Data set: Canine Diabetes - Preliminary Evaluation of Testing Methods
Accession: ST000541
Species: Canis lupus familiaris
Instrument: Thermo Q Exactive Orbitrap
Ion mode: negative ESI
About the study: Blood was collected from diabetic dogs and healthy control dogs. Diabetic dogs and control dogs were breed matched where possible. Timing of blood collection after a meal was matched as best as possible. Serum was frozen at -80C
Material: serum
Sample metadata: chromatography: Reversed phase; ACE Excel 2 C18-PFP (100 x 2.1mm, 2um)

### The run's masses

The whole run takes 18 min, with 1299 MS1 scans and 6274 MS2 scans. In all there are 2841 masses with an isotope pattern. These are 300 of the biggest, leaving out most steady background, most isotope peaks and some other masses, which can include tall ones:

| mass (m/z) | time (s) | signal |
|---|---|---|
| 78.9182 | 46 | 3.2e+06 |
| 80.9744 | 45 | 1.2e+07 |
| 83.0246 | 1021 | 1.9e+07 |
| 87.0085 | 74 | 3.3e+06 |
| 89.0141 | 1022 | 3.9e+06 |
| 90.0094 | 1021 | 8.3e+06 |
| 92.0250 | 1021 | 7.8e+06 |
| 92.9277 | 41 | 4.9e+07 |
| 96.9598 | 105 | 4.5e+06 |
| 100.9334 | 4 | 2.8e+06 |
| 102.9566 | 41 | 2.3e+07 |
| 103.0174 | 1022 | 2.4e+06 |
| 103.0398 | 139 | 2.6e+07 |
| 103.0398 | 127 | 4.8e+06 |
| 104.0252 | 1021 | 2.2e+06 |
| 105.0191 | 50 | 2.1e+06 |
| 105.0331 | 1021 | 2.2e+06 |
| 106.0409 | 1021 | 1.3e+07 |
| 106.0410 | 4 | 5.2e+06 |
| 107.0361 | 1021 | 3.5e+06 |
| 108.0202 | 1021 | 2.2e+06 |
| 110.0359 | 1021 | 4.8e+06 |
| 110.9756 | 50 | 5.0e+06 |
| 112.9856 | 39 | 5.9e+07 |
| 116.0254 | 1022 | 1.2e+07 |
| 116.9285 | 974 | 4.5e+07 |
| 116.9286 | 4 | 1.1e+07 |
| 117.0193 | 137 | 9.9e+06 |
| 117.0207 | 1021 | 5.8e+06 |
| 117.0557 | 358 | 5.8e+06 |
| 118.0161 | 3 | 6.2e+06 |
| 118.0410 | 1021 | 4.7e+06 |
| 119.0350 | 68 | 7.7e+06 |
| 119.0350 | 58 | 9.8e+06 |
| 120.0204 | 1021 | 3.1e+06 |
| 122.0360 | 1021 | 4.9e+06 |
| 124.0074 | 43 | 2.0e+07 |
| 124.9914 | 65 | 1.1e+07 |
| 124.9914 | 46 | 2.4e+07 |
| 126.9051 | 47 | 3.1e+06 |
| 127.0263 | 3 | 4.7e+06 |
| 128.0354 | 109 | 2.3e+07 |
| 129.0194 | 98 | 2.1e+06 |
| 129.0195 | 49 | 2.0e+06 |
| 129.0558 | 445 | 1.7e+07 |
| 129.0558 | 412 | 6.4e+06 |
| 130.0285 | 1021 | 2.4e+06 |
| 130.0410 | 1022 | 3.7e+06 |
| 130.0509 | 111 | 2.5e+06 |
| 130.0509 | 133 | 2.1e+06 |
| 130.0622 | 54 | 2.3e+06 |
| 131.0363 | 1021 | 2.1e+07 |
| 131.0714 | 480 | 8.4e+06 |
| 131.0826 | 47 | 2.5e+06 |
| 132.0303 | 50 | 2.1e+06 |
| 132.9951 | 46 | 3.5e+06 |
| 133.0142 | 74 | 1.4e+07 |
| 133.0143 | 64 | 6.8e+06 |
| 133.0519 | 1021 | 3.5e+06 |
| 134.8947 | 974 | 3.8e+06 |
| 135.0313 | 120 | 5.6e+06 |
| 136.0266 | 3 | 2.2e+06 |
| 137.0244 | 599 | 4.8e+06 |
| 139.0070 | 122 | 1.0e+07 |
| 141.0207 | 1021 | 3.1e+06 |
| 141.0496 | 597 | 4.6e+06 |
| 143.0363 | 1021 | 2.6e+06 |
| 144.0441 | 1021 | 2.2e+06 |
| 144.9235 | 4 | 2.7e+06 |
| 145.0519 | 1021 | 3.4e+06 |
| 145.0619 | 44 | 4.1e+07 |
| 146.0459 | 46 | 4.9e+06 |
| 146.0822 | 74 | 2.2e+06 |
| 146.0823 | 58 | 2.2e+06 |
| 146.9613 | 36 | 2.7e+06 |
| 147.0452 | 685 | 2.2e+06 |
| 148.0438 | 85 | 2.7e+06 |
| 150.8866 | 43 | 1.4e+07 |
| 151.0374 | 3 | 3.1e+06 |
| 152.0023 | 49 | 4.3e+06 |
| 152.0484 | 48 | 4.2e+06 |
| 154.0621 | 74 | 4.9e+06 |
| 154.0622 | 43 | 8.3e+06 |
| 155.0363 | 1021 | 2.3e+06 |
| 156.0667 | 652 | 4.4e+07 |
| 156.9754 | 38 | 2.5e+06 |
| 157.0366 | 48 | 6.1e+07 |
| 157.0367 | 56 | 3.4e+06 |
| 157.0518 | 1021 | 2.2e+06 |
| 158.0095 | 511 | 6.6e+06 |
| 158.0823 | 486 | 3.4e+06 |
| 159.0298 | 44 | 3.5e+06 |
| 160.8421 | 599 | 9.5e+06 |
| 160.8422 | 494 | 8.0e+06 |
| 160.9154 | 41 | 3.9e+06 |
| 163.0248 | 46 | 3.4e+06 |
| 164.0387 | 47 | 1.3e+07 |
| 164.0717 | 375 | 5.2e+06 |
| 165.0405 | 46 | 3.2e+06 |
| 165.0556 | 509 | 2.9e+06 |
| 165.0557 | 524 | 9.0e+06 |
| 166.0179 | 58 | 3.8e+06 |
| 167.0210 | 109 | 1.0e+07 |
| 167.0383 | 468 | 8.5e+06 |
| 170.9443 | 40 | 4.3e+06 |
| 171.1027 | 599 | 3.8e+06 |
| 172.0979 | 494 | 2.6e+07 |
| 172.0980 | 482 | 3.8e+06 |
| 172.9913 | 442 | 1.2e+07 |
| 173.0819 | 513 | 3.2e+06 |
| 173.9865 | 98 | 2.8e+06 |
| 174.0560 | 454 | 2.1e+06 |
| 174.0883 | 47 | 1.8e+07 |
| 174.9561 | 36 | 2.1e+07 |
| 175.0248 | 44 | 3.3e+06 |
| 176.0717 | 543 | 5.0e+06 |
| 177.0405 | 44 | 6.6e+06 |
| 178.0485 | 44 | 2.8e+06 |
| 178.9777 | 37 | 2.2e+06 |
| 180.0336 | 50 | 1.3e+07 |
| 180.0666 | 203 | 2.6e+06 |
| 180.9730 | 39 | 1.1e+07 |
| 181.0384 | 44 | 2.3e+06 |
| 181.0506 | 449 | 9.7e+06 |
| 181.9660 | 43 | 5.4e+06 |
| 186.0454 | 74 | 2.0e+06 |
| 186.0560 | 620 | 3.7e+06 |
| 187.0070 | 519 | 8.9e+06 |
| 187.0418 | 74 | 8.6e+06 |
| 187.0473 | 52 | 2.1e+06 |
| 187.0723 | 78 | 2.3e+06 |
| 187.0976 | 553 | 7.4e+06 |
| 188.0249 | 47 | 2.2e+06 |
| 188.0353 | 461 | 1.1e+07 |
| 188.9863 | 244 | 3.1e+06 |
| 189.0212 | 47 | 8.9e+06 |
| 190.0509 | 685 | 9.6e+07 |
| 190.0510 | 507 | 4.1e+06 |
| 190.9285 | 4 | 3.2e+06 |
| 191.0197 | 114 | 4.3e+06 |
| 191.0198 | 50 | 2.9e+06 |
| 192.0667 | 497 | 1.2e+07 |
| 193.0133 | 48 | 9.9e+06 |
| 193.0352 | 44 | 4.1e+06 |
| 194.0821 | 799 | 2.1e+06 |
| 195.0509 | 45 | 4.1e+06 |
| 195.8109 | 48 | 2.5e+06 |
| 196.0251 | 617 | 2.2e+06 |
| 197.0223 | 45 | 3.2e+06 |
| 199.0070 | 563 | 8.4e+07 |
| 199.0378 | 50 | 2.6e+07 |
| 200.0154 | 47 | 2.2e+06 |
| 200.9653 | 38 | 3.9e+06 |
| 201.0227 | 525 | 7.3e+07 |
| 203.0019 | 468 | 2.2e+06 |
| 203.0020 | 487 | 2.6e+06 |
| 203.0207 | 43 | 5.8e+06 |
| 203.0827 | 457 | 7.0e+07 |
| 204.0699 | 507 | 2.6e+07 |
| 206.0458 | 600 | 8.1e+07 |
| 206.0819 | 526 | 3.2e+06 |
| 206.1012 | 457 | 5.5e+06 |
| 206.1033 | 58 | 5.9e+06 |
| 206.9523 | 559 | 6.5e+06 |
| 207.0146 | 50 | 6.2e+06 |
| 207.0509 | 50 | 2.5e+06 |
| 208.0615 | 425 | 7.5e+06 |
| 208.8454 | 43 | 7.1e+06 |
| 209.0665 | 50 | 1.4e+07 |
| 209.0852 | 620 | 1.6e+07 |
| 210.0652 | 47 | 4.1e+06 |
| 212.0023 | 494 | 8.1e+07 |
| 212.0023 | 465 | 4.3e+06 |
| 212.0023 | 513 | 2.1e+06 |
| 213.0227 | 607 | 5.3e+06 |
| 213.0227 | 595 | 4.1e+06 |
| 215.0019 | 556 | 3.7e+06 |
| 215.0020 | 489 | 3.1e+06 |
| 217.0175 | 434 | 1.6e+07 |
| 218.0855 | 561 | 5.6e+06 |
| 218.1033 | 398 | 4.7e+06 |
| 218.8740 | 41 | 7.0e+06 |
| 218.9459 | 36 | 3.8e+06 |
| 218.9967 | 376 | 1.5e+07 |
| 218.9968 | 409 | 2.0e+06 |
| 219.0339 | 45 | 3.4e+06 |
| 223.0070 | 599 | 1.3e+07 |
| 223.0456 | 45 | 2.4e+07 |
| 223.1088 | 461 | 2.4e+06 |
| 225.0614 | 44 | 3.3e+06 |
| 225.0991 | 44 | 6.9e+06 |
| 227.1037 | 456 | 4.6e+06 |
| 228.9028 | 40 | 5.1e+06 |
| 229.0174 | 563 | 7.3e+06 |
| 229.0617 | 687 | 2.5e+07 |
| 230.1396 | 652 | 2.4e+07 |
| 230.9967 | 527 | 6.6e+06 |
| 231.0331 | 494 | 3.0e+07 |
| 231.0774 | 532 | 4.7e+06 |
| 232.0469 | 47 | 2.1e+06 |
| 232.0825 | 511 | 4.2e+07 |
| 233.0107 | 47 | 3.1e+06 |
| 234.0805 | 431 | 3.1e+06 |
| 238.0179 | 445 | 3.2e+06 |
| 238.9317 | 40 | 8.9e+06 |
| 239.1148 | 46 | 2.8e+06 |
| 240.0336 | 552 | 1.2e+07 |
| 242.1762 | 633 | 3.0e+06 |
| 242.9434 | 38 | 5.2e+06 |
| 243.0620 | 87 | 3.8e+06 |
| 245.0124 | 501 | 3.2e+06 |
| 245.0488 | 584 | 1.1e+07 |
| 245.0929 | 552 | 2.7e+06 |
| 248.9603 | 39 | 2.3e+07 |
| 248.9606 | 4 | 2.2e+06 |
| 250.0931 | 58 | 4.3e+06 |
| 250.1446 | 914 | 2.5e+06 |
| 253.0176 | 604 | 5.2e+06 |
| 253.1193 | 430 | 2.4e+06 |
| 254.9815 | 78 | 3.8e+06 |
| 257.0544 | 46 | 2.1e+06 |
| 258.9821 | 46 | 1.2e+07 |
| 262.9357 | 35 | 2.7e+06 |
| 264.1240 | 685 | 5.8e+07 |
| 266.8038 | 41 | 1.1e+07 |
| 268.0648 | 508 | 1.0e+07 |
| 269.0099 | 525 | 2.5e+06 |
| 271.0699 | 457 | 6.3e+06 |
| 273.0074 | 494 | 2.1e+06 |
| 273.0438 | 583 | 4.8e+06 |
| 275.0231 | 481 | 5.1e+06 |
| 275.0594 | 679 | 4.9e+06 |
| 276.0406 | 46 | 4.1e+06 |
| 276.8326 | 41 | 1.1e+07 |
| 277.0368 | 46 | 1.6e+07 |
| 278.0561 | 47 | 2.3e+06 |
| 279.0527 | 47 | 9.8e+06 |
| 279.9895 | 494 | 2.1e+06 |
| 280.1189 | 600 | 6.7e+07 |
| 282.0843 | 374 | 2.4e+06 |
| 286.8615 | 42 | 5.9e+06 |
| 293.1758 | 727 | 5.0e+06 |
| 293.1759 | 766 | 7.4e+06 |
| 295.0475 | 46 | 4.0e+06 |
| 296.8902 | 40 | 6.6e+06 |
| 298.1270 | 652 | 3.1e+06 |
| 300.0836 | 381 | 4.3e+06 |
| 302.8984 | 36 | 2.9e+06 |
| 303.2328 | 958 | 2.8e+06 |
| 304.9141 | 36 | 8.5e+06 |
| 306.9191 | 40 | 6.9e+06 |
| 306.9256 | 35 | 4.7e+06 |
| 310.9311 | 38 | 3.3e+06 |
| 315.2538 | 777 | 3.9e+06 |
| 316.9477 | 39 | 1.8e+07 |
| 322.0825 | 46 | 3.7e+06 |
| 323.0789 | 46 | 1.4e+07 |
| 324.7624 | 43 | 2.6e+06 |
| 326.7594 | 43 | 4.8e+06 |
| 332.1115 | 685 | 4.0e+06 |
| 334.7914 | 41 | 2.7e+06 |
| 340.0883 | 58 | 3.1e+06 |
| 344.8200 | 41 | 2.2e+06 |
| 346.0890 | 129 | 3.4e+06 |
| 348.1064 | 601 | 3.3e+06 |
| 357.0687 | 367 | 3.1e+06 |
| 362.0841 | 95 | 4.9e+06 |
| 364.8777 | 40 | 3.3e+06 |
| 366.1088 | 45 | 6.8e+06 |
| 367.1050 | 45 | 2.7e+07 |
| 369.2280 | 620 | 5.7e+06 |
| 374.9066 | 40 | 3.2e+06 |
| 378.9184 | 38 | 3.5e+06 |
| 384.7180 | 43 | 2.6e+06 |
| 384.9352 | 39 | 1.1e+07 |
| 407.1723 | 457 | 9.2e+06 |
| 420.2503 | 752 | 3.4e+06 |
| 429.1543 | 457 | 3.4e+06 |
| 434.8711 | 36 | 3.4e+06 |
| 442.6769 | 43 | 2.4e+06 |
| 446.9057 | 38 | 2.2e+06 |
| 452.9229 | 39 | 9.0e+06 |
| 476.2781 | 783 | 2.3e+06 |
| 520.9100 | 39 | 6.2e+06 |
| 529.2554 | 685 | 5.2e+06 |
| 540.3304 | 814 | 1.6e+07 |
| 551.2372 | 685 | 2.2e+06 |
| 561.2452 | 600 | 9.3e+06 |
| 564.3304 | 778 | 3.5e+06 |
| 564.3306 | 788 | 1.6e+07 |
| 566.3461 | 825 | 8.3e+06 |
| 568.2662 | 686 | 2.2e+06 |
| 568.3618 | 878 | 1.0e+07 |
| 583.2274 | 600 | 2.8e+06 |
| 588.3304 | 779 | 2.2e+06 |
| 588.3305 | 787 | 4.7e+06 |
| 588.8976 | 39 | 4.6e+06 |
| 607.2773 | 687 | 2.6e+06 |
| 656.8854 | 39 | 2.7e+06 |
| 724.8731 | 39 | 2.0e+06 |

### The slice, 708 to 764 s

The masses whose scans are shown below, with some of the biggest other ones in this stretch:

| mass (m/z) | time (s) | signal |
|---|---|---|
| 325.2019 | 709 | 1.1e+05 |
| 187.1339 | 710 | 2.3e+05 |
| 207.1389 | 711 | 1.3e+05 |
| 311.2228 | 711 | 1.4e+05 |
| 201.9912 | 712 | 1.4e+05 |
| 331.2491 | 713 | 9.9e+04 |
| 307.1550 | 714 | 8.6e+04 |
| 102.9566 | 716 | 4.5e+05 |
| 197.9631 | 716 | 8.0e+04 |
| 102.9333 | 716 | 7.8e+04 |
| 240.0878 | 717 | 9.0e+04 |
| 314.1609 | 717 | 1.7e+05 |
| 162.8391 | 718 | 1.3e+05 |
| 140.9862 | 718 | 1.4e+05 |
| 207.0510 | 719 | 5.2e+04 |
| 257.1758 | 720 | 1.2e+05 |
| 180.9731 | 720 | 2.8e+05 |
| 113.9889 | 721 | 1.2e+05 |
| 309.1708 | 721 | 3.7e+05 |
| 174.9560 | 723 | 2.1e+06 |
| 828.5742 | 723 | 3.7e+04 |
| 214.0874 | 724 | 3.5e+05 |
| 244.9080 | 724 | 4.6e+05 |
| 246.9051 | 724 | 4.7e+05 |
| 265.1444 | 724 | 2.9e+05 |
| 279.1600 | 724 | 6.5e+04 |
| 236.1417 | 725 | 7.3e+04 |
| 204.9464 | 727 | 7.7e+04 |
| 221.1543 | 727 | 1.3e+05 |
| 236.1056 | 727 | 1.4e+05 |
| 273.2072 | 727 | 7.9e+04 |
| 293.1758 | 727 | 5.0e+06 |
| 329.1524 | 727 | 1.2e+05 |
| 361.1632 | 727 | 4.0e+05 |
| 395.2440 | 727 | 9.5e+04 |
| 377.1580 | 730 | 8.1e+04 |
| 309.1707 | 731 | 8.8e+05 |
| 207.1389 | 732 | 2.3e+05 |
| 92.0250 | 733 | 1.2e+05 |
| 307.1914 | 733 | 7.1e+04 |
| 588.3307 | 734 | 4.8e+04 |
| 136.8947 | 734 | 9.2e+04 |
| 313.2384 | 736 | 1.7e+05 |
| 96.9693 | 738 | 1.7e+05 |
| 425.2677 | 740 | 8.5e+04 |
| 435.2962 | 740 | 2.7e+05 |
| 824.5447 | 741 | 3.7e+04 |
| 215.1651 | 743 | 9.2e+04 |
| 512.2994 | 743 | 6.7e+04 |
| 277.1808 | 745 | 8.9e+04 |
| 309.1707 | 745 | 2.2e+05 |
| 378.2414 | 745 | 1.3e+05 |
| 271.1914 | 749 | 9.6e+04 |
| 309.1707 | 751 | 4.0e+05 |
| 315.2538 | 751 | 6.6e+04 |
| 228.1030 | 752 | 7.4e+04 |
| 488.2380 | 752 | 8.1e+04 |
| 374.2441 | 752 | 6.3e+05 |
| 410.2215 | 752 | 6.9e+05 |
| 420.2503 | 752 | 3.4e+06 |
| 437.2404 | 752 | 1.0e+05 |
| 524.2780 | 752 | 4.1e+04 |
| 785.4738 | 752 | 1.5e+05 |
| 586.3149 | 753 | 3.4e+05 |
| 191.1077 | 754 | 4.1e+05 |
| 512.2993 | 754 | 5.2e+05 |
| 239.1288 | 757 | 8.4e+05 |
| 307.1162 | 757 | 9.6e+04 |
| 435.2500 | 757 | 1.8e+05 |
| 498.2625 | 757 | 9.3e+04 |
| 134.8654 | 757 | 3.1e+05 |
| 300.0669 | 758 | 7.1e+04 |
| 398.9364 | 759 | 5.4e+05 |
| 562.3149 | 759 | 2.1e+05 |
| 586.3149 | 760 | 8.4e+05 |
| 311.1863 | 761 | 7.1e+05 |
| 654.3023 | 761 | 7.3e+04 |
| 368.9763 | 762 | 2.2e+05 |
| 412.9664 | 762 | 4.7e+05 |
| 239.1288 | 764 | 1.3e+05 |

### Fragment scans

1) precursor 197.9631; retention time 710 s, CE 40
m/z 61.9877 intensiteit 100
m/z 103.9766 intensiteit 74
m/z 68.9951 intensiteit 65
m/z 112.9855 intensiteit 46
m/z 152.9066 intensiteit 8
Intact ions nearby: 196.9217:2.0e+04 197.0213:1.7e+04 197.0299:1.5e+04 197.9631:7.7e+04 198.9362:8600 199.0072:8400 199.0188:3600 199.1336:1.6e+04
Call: Likely salt cluster ion: C2NO5F3Na-.

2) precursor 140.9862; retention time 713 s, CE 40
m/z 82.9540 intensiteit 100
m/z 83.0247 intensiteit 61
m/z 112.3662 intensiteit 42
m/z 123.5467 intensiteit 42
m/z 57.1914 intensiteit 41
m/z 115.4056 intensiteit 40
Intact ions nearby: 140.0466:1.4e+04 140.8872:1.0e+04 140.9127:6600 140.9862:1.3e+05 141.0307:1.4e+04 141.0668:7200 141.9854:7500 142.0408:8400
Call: Reads as inorganic or metal-containing ion. This scan alone may not settle the call.

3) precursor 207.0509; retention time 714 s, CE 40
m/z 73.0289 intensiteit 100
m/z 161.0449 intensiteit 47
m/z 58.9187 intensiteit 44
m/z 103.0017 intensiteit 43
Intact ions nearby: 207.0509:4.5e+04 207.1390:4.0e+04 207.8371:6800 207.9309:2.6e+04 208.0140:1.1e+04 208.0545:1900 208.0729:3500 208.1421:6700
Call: The ion is C7H11O7-.

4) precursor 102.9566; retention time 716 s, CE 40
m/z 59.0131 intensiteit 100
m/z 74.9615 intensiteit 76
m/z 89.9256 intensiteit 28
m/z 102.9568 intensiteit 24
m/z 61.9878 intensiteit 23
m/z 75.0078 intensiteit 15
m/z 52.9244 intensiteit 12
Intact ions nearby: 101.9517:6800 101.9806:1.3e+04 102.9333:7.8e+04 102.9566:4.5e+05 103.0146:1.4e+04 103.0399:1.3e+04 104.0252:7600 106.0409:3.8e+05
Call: Reads as inorganic or metal-containing ion. This scan alone may not settle the call.

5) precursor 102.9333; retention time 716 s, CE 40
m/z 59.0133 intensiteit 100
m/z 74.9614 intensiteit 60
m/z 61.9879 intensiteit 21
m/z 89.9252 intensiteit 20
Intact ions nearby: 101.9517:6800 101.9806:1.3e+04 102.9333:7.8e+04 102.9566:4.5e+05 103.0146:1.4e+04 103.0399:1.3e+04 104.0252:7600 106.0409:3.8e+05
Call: Reads as inorganic or metal-containing ion. The spectrum may be mixed.

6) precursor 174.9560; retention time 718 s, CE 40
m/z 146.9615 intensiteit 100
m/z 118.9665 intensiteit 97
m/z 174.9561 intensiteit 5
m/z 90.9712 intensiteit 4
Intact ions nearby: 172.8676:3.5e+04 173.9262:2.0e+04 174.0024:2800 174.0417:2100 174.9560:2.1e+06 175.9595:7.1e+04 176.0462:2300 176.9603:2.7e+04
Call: Likely calcium adduct ion: CaC3H3O6-.

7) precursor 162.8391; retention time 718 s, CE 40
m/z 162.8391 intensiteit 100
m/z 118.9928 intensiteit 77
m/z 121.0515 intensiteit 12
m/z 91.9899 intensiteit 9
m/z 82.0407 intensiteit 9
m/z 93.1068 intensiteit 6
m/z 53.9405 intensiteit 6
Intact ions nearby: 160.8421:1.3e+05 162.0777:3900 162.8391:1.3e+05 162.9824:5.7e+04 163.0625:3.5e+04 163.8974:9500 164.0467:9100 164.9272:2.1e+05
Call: No formula scored well. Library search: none.

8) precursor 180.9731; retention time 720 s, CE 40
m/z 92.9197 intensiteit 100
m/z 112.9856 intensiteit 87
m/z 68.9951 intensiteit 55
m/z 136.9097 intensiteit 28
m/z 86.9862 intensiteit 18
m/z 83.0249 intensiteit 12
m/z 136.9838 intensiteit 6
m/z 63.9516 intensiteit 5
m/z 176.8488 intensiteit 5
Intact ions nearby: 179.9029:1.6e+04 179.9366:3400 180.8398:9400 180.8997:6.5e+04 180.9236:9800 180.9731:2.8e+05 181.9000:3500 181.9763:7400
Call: Best ion formula, uncertain: C3HF3NaO4-. This ion alone may not settle the call.

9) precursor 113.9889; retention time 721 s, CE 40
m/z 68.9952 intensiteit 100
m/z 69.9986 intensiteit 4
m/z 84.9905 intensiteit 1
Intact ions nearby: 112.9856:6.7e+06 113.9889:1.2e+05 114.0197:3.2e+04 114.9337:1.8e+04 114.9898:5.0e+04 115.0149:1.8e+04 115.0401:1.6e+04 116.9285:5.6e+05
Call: [M-H]- of C2HF3O2, probably Trifluoroacetic acid, O=C(O)C(F)(F)F. Likely class: Carboxylic acids and derivatives. The selected precursor is its M+1 isotope peak.

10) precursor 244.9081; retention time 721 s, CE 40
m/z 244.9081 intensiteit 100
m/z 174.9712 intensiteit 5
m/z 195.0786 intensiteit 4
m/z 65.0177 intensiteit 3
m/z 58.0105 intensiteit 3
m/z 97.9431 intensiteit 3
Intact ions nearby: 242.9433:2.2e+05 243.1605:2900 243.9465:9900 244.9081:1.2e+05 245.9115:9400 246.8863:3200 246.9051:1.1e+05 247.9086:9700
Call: Best ion formula, uncertain: C8Cl3N2O-.

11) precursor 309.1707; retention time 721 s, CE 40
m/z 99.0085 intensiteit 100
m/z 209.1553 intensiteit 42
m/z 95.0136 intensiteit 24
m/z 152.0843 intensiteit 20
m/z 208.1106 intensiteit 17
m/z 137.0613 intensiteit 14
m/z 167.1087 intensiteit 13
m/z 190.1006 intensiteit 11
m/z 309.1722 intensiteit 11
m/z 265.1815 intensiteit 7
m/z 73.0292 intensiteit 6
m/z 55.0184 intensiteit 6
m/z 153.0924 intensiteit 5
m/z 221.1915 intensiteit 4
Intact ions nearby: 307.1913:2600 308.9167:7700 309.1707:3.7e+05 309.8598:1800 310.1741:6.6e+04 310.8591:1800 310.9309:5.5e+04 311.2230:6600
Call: Assigned product ions: 265.1815 C16H25O3-, 209.1553 C13H21O2-, 167.1087 C10H15O2-, 137.0613 C8H9O2-, 99.0085 C4H3O3-, 95.0136 C5H3O2-. The ion is C17H25O5-.

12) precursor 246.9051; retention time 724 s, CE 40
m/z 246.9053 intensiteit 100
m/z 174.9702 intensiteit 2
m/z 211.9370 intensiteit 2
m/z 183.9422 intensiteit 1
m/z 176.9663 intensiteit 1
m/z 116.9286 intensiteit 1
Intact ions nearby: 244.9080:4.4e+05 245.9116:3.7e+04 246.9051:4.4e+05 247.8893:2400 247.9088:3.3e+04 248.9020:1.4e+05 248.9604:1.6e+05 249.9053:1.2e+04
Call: Best ion formula, uncertain: C8Cl3N2O-. The selected precursor is its M+2 isotope peak.

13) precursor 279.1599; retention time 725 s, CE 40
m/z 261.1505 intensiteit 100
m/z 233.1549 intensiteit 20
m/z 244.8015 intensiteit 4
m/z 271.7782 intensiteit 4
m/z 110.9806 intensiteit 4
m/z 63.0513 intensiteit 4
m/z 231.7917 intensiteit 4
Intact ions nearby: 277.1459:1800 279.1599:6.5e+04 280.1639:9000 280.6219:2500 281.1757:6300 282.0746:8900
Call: Fragments: 261.1505 C16H21O3-, 233.1549 C15H21O2-. The ion is C16H23O4-.

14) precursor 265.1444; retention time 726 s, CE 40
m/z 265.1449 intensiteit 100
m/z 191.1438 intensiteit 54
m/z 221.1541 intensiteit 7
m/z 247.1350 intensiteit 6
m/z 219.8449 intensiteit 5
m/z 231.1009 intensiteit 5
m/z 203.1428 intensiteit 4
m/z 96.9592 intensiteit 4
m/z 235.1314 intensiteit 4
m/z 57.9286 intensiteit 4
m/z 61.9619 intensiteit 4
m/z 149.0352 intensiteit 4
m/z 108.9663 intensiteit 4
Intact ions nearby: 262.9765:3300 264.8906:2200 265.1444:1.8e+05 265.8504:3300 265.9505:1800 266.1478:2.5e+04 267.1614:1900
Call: Losses from the precursor: H2O to 247.1350, CO2 to 221.1541, C2H2O3 to 191.1438. Likely formula C15H22O4 ([M-H]-, ion C15H21O4-). This scan alone may not settle the call.

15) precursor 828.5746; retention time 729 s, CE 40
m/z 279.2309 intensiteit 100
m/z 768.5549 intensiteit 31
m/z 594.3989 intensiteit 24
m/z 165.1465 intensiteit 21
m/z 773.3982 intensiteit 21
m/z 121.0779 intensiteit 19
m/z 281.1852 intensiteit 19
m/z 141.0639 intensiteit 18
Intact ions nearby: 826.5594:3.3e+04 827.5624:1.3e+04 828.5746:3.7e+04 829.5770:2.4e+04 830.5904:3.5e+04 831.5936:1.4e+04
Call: Losses from the precursor: C2H4O2 to 768.5549. Best ion formula, uncertain: C45H83NO10P-.

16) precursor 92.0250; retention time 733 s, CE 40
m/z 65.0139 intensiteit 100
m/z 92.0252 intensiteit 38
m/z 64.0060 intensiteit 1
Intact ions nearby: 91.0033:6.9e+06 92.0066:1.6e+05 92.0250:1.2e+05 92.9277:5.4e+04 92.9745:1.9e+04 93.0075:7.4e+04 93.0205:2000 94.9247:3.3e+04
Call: Likely formula C4H3N3 ([M-H]-, ion C4H2N3-). Likely class: Organonitrogen compounds.
Structure candidates for C4H3N3 [M-H]-, most likely first: 2-(aminomethylidene)propanedinitrile, N#CC(C#N)=CN 0.29 | 2-aminobut-2-enedinitrile, N#CC=C(N)C#N 0.05 | 1H-pyrazole-4-carbonitrile, N#Cc1cn[nH]c1 0.04 | none of these 0.62

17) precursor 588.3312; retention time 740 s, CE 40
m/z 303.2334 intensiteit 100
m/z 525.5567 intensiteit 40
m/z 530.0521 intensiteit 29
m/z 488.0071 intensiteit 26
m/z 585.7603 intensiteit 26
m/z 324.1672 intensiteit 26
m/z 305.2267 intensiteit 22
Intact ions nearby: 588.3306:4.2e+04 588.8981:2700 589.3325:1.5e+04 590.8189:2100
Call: Assigned ions: 305.2267 C23H29-, 303.2334 C20H31O2-. Tentatively the lipid LPC 20:4 (C28H50NO7P, [M+HCOO]-).

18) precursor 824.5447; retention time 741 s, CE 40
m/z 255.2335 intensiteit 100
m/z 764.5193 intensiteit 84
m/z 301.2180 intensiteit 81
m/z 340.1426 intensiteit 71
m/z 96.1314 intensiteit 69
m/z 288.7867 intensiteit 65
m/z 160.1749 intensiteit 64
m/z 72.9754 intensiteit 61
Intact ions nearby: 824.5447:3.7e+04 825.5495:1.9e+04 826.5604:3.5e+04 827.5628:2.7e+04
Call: Level 3: PC 16:0_20:5 | C44H78NO8P | [M+HCOO]-.

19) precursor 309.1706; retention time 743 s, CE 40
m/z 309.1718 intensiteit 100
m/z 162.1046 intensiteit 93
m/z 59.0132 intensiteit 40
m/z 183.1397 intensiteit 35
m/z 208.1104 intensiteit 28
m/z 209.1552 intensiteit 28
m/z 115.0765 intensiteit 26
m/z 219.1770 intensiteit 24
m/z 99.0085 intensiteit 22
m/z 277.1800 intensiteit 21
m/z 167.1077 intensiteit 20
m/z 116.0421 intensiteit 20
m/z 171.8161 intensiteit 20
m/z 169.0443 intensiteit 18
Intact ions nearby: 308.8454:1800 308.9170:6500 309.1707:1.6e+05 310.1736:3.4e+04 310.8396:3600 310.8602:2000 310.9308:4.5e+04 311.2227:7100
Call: Fragment formulas: 183.1397 C11H19O2-, 59.0132 C2H3O2-. Best ion formula, uncertain: C17H25O5-.

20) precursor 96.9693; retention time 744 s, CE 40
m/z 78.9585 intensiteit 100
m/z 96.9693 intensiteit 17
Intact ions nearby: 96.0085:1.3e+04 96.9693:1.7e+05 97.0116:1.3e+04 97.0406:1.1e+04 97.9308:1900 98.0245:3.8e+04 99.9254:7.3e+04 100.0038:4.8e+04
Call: The ion is H2O4P-. Possibly formed in the source.

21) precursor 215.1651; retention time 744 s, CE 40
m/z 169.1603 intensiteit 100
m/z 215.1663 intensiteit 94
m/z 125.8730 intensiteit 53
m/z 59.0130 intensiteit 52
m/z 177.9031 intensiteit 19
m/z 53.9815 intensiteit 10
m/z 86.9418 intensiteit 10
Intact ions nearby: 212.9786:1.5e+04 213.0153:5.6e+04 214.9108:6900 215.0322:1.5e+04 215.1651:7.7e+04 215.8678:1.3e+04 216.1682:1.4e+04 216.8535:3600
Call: Fragments: 169.1603 C11H21O-, 59.0130 C2H3O2-. The ion is C12H23O3-.

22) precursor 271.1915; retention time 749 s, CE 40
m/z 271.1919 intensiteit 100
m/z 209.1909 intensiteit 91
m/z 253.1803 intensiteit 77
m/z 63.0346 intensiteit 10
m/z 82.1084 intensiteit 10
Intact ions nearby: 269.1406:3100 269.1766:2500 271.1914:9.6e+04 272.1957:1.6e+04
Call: Fragment formulas: 253.1803 C15H25O3-, 209.1909 C14H25O-. Likely formula C15H28O4 ([M-H]-, ion C15H27O4-). Likely class: Fatty Acyls.
Structure candidates for C15H28O4 [M-H]-, most likely first: Pentadecanedioic acid, O=C(O)CCCCCCCCCCCCCC(=O)O 0.46 | 2,6,10-trimethyldodecanedioic acid, CC(CCCC(C)CC(=O)O)CCCC(C)C(=O)O 0.04 | none of these 0.50

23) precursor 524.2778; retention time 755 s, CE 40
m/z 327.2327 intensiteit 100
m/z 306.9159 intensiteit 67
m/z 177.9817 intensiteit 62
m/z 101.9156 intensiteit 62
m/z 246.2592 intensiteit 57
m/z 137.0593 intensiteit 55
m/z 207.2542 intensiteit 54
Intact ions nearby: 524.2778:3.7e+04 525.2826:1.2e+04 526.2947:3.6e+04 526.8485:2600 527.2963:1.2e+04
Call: Tentatively the lipid LPE 22:6 (C27H44NO7P, [M-H]-). Much of the strong signal is not assigned to this ion.

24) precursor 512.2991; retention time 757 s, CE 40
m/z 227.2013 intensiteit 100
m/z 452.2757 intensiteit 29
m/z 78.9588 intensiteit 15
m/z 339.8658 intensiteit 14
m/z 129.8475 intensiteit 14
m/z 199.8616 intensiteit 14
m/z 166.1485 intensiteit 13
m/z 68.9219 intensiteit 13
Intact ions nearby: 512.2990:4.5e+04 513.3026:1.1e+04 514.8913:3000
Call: lysophosphatidylcholine; LPC 14:0; C22H46NO7P; [M+HCOO]-.

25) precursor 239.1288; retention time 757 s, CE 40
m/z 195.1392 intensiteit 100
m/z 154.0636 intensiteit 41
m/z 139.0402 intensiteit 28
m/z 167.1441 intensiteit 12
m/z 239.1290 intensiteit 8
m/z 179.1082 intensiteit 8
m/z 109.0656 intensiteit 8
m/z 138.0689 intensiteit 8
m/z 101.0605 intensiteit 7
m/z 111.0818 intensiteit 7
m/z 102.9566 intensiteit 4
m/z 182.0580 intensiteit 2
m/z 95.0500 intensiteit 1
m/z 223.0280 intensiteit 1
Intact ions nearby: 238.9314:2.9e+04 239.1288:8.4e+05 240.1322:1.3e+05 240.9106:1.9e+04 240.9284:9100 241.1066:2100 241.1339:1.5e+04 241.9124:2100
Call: Likely formula C13H20O4 ([M-H]-, ion C13H19O4-).
Structure candidates for C13H20O4 [M-H]-, most likely first: CC(C)CC(=O)C1=C(O)C(CC(C)C)OC1=O 0.07 | CC(C)(C)C(=O)C1(O)OC(=O)C=C1C(C)(C)C (in silico) 0.07 | none of these 0.86

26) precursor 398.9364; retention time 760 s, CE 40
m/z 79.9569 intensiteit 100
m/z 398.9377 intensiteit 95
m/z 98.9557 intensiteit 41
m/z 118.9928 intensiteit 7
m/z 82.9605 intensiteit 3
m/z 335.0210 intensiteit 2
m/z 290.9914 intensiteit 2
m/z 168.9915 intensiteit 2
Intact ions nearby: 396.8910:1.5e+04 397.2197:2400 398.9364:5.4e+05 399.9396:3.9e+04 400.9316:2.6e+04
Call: Best ion formula, uncertain: C10H8ClN2O9S2-.

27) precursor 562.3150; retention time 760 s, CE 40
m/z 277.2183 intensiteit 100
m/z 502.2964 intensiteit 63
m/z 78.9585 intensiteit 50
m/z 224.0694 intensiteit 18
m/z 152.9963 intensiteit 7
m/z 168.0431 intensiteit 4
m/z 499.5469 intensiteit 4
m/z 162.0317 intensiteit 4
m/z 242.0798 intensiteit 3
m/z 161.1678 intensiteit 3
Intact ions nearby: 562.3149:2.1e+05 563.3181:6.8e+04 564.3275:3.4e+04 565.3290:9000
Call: lysophosphatidylcholine; LPC 18:3; C26H48NO7P; [M+HCOO]-. The chain is known only by its carbons and double bonds.

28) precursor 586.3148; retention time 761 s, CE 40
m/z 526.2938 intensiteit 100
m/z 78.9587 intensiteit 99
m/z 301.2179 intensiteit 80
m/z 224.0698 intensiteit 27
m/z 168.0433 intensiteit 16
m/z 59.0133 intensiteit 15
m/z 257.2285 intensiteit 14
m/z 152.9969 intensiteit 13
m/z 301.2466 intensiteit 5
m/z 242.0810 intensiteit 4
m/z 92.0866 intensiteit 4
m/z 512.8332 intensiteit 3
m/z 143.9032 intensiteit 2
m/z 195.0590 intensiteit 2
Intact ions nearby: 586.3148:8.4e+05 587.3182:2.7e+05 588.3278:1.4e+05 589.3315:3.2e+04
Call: [M+HCOO]- of LPC 20:5, C28H48NO7P (rule-based lipid annotation).

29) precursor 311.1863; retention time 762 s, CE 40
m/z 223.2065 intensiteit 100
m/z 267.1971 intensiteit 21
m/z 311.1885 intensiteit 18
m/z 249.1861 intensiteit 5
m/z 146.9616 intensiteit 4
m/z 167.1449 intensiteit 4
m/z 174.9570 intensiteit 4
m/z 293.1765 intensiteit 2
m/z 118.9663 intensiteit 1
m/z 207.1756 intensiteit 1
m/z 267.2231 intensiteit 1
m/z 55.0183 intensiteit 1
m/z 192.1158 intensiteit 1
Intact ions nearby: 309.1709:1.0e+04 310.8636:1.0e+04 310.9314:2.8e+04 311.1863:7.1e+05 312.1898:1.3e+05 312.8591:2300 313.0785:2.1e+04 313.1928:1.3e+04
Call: Likely formula C17H28O5 ([M-H]-, ion C17H27O5-).
Structure candidates for C17H28O5 [M-H]-, most likely first: 11-(2-hydroxy-3,4-dimethyl-5-oxofuran-2-yl)undecanoic acid, CC1=C(C)C(O)(CCCCCCCCCCC(=O)O)OC1=O 0.30 | COC(C)(C)CCCC(C)CC=C(C(=O)O)C(C)=CC(=O)O 0.07 | none of these 0.63

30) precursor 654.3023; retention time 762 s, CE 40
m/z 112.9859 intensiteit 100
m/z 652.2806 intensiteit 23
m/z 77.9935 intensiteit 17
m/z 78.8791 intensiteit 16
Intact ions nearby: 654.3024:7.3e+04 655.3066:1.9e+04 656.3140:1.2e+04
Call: Appears at about the same time as scan 28, and together they fit one molecule, C28H48NO7P, as [M+HCOO]- there and [M+HCOO+HCOONa]- here. The ion is then C30H50NNaO11P-.

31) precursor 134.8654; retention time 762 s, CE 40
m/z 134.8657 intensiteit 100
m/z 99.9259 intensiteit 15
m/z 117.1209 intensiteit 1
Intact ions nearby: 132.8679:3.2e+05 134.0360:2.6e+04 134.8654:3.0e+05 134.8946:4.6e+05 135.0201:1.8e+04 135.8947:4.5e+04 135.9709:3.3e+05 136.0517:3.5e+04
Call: Reads as inorganic or metal-containing ion. This scan alone may not settle the call. The spectrum may be mixed.

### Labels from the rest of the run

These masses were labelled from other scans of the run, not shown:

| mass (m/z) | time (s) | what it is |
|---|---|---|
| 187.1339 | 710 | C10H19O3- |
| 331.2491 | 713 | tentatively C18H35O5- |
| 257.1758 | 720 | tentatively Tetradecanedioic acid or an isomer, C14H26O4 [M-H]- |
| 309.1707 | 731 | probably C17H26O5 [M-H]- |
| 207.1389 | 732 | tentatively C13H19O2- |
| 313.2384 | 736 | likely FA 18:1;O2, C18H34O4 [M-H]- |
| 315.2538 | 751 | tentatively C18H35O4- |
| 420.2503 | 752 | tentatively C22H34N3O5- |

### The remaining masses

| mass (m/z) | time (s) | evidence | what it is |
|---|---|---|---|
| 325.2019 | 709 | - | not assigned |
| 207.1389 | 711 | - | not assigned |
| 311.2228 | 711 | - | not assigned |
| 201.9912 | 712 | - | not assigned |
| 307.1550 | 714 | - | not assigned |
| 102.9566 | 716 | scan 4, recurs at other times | probably an inorganic or metal-containing ion (perhaps background, or a peak's tail) |
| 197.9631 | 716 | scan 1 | probably a salt cluster ion |
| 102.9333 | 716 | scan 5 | probably an inorganic or metal-containing ion |
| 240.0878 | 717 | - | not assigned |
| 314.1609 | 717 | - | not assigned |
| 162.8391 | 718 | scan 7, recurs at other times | not assigned (perhaps background, or a peak's tail) |
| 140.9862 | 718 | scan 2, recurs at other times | probably an inorganic or metal-containing ion (perhaps background, or a peak's tail) |
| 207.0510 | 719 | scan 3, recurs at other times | C7H11O7- (perhaps background, or a peak's tail) |
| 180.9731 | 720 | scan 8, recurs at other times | tentatively C3HF3NaO4- (perhaps background, or a peak's tail) |
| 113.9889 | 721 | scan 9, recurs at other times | perhaps an isotope peak of C2F3O2- (perhaps background, or a peak's tail) |
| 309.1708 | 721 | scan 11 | C17H25O5- |
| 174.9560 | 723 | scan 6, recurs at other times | probably a calcium adduct ion (perhaps background, or a peak's tail) |
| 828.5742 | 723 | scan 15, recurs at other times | tentatively C45H83NO10P- (perhaps background, or a peak's tail) |
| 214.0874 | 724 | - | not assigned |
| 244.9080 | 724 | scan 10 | tentatively C8Cl3N2O- |
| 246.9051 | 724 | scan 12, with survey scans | probably an isotope peak of 244.9080 |
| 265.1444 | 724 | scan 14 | probably C15H22O4 [M-H]- |
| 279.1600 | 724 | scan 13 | C16H23O4- |
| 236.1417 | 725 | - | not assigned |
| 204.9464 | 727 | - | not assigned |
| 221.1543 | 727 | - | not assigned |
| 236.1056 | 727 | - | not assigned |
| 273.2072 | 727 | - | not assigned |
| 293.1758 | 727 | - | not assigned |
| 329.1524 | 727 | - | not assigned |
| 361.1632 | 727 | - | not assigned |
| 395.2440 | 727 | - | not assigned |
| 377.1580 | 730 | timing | probably [M-H+HCOONa]- of the molecule that gives 309.1707 (C17H26O5) |
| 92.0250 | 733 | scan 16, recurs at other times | probably C4H3N3 [M-H]- (perhaps background, or a peak's tail) |
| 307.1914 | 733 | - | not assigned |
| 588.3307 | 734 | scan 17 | tentatively LPC 20:4, C28H50NO7P [M+HCOO]- |
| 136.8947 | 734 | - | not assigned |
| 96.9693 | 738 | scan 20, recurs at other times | probably H2O4P- (perhaps background, or a peak's tail) |
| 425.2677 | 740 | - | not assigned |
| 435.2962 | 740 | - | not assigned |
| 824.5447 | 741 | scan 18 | PC 16:0_20:5, C44H78NO8P [M+HCOO]- |
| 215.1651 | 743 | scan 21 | C12H23O3- |
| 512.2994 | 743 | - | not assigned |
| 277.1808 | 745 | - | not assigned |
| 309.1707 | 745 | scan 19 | tentatively C17H25O5- |
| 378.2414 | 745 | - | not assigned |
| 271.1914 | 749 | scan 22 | probably C15H28O4 [M-H]- |
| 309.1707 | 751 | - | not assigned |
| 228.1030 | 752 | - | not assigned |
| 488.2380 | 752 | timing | probably [M+HCOO+HCOONa]- of the molecule that gives 420.2503 (tentatively C21H33N3O3) |
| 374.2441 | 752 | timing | probably [M-H]- of the molecule that gives 420.2503 (tentatively C21H33N3O3) |
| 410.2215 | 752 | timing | probably [M+Cl]- of the molecule that gives 420.2503 (tentatively C21H33N3O3) |
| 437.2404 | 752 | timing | probably [M+NO3]- of the molecule that gives 420.2503 (tentatively C21H33N3O3) |
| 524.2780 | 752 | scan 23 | tentatively LPE 22:6, C27H44NO7P [M-H]- (the spectrum may be mixed) |
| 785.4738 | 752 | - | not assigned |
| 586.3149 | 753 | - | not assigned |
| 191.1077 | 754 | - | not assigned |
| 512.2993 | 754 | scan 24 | LPC 14:0, C22H46NO7P [M+HCOO]- |
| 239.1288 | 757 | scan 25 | probably C13H20O4 [M-H]- |
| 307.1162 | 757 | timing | probably [M-H+HCOONa]- of the molecule that gives 239.1288 (C13H20O4) |
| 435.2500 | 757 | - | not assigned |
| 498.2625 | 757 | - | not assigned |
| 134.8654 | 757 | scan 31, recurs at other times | probably an inorganic or metal-containing ion (perhaps background, or a peak's tail) |
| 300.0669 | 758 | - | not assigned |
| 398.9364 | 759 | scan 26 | tentatively C10H8ClN2O9S2- |
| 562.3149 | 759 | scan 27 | LPC 18:3, C26H48NO7P [M+HCOO]- |
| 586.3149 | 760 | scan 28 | LPC 20:5, C28H48NO7P [M+HCOO]- |
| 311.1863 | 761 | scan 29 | probably C17H28O5 [M-H]- |
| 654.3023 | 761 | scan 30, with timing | probably [M+HCOO+HCOONa]- of the molecule that gives 586.3149 (LPC 20:5) |
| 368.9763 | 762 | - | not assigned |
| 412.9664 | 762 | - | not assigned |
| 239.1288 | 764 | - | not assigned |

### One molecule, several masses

- At 731 s, 2 masses probably come from one molecule, C17H26O5: 309.1707 [M-H]- and 377.1580 [M-H+HCOONa]-.
- At 752 s, 5 masses probably come from one molecule, C21H33N3O3: 420.2503 [M+HCOO]-, 374.2441 [M-H]-, 410.2215 [M+Cl]-, 437.2404 [M+NO3]- and 488.2380 [M+HCOO+HCOONa]-.
- At 757 s, 2 masses probably come from one molecule, C13H20O4: 239.1288 [M-H]- and 307.1162 [M-H+HCOONa]-.
- At 760 s, 2 masses probably come from one molecule, LPC 20:5 (C28H48NO7P): 586.3149 [M+HCOO]- and 654.3023 [M+HCOO+HCOONa]-.